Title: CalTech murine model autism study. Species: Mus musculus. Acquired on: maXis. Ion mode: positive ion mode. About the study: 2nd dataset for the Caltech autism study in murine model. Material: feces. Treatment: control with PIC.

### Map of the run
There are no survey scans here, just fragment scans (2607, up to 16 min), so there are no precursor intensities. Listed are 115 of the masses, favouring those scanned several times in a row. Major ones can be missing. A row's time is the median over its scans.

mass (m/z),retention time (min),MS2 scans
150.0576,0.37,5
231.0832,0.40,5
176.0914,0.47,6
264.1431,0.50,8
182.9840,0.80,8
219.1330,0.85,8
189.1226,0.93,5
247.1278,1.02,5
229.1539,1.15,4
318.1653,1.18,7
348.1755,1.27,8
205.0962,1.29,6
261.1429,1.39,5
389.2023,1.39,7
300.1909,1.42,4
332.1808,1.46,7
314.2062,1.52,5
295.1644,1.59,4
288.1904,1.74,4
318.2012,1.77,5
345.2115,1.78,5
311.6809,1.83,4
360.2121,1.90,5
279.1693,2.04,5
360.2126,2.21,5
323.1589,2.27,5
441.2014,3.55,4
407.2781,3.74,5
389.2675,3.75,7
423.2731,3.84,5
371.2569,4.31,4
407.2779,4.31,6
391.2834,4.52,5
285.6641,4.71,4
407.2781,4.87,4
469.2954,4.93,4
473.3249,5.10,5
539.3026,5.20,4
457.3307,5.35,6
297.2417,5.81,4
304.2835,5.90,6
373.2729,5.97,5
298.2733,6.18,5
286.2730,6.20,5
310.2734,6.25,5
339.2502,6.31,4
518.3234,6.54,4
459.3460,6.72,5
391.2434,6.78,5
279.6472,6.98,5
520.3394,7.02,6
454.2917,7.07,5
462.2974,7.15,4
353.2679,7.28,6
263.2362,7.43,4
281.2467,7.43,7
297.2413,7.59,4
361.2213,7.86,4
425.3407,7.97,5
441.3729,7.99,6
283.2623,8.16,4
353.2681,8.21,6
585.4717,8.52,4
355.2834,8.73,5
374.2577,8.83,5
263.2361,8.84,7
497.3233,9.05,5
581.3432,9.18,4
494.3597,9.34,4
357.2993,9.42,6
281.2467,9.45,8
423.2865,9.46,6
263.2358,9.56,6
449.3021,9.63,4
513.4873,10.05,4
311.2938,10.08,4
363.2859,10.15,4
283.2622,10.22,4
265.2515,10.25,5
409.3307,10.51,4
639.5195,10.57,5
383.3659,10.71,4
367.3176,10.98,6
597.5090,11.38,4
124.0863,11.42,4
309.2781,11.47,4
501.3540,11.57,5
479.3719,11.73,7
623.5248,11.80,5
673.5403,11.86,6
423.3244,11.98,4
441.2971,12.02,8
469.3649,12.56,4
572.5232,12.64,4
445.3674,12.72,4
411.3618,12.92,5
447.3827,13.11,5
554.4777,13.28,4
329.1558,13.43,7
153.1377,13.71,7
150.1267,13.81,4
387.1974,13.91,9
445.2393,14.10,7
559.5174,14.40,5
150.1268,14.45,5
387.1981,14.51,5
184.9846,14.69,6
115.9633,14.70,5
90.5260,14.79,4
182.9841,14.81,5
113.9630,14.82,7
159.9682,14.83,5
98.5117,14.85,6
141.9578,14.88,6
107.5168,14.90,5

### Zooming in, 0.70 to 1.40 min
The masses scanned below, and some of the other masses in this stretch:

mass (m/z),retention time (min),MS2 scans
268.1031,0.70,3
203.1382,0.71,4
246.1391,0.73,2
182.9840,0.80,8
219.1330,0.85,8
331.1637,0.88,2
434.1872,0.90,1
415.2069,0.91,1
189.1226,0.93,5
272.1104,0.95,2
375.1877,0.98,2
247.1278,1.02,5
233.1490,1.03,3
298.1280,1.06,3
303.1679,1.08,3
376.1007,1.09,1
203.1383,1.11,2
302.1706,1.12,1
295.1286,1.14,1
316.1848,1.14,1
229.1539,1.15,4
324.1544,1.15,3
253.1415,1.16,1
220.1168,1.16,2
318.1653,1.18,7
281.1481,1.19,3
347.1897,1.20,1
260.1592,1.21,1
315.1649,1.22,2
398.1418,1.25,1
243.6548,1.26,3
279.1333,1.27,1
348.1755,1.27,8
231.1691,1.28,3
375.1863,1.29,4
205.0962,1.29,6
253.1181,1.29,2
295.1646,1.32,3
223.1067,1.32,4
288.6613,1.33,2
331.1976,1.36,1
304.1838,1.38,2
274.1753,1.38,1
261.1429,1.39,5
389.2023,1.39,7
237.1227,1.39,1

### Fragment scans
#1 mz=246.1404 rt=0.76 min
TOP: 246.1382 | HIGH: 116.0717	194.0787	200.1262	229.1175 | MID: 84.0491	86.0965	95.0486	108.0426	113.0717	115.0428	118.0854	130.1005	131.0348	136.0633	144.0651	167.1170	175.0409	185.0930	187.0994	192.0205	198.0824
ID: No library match. Formula: undetermined. Low-mass fragments fit 118.0854 C5H12NO2+.

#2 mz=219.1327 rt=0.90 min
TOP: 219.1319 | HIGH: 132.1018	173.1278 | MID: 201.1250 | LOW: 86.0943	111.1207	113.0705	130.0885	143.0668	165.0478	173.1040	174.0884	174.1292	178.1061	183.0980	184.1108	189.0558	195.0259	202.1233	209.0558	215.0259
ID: C9H19N2O4+; most likely C9H18N2O4 as [M+H]+. No structure assigned.

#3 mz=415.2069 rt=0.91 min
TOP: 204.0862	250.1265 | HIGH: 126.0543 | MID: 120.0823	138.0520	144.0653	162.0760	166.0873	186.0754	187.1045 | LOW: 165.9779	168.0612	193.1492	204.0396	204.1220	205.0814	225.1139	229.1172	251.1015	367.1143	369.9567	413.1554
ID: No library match. Formula: undetermined. Low-mass fragments fit 144.0653 C6H10NO3+, 126.0543 C6H8NO2+.

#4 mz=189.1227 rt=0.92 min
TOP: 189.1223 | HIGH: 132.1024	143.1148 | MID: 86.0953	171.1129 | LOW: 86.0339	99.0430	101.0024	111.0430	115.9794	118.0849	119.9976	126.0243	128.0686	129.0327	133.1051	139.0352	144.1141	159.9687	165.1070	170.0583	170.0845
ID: The ion is C8H17N2O3+. A better scan would help confirm this.

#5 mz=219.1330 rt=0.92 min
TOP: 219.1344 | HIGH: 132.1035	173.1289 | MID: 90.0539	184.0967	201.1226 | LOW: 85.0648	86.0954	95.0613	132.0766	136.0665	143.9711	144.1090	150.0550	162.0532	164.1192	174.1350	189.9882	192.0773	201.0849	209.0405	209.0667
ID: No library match. Formula: undetermined. Losses from the precursor: H2O to 201.1226, H2O + NH3 to 184.0967. Low-mass fragments fit 90.0539 C3H8NO2+, 86.0954 C5H12N+, 85.0648 C5H9O+.

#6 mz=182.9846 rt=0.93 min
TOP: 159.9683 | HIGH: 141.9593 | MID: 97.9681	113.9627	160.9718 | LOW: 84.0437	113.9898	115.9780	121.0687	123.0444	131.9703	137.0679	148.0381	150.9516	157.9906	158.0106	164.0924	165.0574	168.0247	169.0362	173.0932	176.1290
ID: Likely inorganic or metal-containing ion.

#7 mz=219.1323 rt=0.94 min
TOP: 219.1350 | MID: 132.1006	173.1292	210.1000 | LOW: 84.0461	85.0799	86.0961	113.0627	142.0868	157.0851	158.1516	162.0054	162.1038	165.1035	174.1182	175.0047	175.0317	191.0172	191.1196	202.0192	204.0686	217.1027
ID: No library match. Formula: undetermined. Low-mass fragments fit 157.0851 C8H13O3+, 86.0961 C5H12N+.

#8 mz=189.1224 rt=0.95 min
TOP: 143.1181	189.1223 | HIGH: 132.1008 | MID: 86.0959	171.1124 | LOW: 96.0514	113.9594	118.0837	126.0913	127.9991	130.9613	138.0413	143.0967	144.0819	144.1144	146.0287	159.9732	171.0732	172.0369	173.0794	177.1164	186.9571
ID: [M+H]+ of C8H16N2O3; probably Gly-Leu, CC(C)CC(NC(=O)CN)C(=O)O or a near isomer. A better scan would help confirm this.
Peaks:
  86.0959: C5H12N+
  126.0913: C7H12NO+
  132.1008: C6H14NO2+
  143.1181: C7H15N2O+
  171.1124: C8H15N2O2+
  189.1223: C8H17N2O3+ (precursor)

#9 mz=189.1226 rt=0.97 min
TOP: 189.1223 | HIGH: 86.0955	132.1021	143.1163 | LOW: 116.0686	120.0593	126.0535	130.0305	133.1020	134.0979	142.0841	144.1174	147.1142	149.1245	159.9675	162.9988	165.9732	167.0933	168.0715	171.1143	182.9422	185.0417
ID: The ion is C8H17N2O3+. A better scan would help confirm this.
Peaks:
  86.0955: C5H12N+
  126.0535: C6H8NO2+
  132.1021: C6H14NO2+
  143.1163: C7H15N2O+
  189.1223: C8H17N2O3+ (precursor)

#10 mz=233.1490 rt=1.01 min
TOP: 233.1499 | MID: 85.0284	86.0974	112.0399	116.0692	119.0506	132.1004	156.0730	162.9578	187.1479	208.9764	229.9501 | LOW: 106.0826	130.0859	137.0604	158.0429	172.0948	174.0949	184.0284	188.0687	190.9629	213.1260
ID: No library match. Formula: undetermined. Low-mass fragments fit 130.0859 C6H12NO2+, 85.0284 C4H5O2+.

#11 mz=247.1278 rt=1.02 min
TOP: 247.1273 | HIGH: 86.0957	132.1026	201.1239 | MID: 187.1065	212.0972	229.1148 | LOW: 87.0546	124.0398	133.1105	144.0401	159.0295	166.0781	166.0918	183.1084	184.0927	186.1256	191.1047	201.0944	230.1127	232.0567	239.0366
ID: C10H19N2O5+; most likely C10H18N2O5 as [M+H]+. No structure assigned.

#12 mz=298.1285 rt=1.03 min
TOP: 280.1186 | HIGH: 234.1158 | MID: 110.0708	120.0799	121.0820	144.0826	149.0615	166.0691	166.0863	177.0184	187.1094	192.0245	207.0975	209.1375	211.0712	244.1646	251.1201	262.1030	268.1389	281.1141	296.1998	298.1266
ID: Ion formula probably C14H20NO6+. A better scan would help confirm this. Some main peaks are unassigned, so the spectrum may be mixed.

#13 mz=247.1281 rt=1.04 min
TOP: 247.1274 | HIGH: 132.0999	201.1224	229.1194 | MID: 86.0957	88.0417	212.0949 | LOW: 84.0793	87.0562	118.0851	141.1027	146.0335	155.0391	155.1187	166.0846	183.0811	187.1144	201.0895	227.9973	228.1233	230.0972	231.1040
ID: The ion is C10H19N2O5+.

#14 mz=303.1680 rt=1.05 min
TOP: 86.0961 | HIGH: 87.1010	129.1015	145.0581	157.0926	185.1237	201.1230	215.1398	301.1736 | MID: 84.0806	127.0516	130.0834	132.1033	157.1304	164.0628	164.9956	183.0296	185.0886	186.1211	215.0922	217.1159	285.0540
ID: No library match. Formula: undetermined. Low-mass fragments fit 129.1015 C6H13N2O+, 86.0961 C5H12N+, 84.0806 C5H10N+.

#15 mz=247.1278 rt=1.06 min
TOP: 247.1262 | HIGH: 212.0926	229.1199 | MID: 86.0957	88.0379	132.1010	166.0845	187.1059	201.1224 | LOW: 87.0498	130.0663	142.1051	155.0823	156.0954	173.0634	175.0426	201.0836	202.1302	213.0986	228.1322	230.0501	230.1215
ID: The ion is C10H19N2O5+.

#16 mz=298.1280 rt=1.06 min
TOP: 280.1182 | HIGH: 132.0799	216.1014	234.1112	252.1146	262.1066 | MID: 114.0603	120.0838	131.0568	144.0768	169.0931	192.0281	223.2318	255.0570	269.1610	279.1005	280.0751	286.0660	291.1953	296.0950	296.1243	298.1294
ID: Ion formula probably C14H20NO6+.

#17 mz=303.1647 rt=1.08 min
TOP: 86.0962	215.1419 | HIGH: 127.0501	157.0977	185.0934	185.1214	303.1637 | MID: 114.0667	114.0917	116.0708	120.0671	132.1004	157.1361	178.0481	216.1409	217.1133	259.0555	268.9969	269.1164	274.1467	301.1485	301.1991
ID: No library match. Formula: undetermined. Low-mass fragments fit 116.0708 C5H10NO2+, 86.0962 C5H12N+.

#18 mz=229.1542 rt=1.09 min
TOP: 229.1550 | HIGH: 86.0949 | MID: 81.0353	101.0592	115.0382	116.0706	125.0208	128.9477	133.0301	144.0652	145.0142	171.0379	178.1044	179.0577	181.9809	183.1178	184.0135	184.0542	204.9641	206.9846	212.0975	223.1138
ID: Ion formula probably C11H21N2O3+. A better scan would help confirm this. Some main peaks are unassigned, so the spectrum may be mixed.

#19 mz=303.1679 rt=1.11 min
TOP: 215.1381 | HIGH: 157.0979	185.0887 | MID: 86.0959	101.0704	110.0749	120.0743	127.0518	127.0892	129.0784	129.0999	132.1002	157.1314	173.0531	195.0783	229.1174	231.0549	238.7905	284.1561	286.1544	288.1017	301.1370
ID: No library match. Formula: undetermined. Low-mass fragments fit 101.0704 C4H9N2O+, 86.0959 C5H12N+.

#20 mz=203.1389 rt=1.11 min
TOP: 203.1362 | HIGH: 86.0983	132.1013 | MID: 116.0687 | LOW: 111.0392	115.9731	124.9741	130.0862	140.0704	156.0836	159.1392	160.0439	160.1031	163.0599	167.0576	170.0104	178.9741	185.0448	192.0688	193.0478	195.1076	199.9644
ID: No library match. Formula: undetermined. Low-mass fragments fit 132.1013 C6H14NO2+, 130.0862 C6H12NO2+.

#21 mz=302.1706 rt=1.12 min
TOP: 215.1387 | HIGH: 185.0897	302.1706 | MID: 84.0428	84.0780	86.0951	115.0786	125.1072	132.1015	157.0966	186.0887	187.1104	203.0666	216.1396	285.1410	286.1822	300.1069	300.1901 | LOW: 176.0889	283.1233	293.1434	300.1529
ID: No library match. Formula: undetermined. Low-mass fragments fit 157.0966 C7H13N2O2+, 132.1015 C6H14NO2+, 125.1072 C7H13N2+.

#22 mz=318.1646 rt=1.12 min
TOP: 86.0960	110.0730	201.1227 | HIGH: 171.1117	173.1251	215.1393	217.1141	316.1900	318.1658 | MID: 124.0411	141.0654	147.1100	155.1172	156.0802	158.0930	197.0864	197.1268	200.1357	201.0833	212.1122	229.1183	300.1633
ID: Ion formula probably C13H24N3O6+. A better scan would help confirm this.
Peaks:
  86.0960: C5H12N+
  141.0654: C6H9N2O2+
  155.1172: C8H15N2O+
  156.0802: C11H10N+
  171.1117: C8H15N2O2+
  197.1268: C10H17N2O2+
  201.1227: C9H17N2O3+
  212.1122: C7H18NO6+
  229.1183: C10H17N2O4+
  318.1658: C13H24N3O6+ (precursor)
Candidates for C13H23N3O6 [M+H]+, with the chance of each:
  Leu-Asp-Ala, CC(C)CC(N)C(=O)NC(CC(=O)O)C(=O)NC(C)C(=O)O, p=0.12
  Leu-Glu-Gly, CC(C)CC(N)C(=O)NC(CCC(=O)O)C(=O)NCC(=O)O, p=0.05
  Asp-Ile-Ala, CCC(C)C(NC(=O)C(N)CC(=O)O)C(=O)NC(C)C(=O)O, p=0.04
  Ile-Asp-Ala, CCC(C)C(N)C(=O)NC(CC(=O)O)C(=O)NC(C)C(=O)O, p=0.04
  Asp-Leu-Ala, CC(C)CC(NC(=O)C(N)CC(=O)O)C(=O)NC(C)C(=O)O, p=0.03
  something else, p=0.72

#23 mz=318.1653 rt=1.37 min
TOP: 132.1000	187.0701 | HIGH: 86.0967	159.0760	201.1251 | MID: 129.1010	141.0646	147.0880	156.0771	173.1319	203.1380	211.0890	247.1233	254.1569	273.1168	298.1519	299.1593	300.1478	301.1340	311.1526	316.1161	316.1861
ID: Ion formula probably C13H24N3O6+.

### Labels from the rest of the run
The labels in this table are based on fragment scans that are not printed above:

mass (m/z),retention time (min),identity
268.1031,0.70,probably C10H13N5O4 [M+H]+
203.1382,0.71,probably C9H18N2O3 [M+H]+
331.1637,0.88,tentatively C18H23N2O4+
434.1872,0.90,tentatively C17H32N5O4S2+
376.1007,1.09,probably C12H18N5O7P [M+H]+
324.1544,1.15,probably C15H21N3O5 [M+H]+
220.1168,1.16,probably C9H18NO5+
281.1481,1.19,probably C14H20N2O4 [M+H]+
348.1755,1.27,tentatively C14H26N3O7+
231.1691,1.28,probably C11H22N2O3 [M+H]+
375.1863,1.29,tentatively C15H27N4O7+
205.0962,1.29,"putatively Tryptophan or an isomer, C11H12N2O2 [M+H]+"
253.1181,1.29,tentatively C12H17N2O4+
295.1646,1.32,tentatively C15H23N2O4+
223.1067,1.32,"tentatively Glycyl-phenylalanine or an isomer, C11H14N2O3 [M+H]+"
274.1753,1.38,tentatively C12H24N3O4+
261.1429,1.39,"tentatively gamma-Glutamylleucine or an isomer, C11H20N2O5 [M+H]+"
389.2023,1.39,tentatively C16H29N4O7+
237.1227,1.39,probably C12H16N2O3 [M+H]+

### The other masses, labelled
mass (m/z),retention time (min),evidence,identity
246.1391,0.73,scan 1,not assigned
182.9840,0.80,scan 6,probably an inorganic or metal-containing ion
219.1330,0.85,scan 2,probably C9H18N2O4 [M+H]+
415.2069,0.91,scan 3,not assigned
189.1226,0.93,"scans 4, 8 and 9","likely Gly-Leu or an isomer, C8H16N2O3 [M+H]+"
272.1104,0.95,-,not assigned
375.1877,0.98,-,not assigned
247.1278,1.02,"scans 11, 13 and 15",probably C10H18N2O5 [M+H]+
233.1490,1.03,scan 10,not assigned
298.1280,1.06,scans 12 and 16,tentatively C14H20NO6+ (the spectrum may be mixed)
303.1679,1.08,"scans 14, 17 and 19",not assigned
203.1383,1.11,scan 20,not assigned
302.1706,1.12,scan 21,not assigned
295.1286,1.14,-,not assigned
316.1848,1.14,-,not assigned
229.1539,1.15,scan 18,tentatively C11H21N2O3+ (the spectrum may be mixed)
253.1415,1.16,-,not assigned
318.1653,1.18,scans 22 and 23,tentatively C13H24N3O6+
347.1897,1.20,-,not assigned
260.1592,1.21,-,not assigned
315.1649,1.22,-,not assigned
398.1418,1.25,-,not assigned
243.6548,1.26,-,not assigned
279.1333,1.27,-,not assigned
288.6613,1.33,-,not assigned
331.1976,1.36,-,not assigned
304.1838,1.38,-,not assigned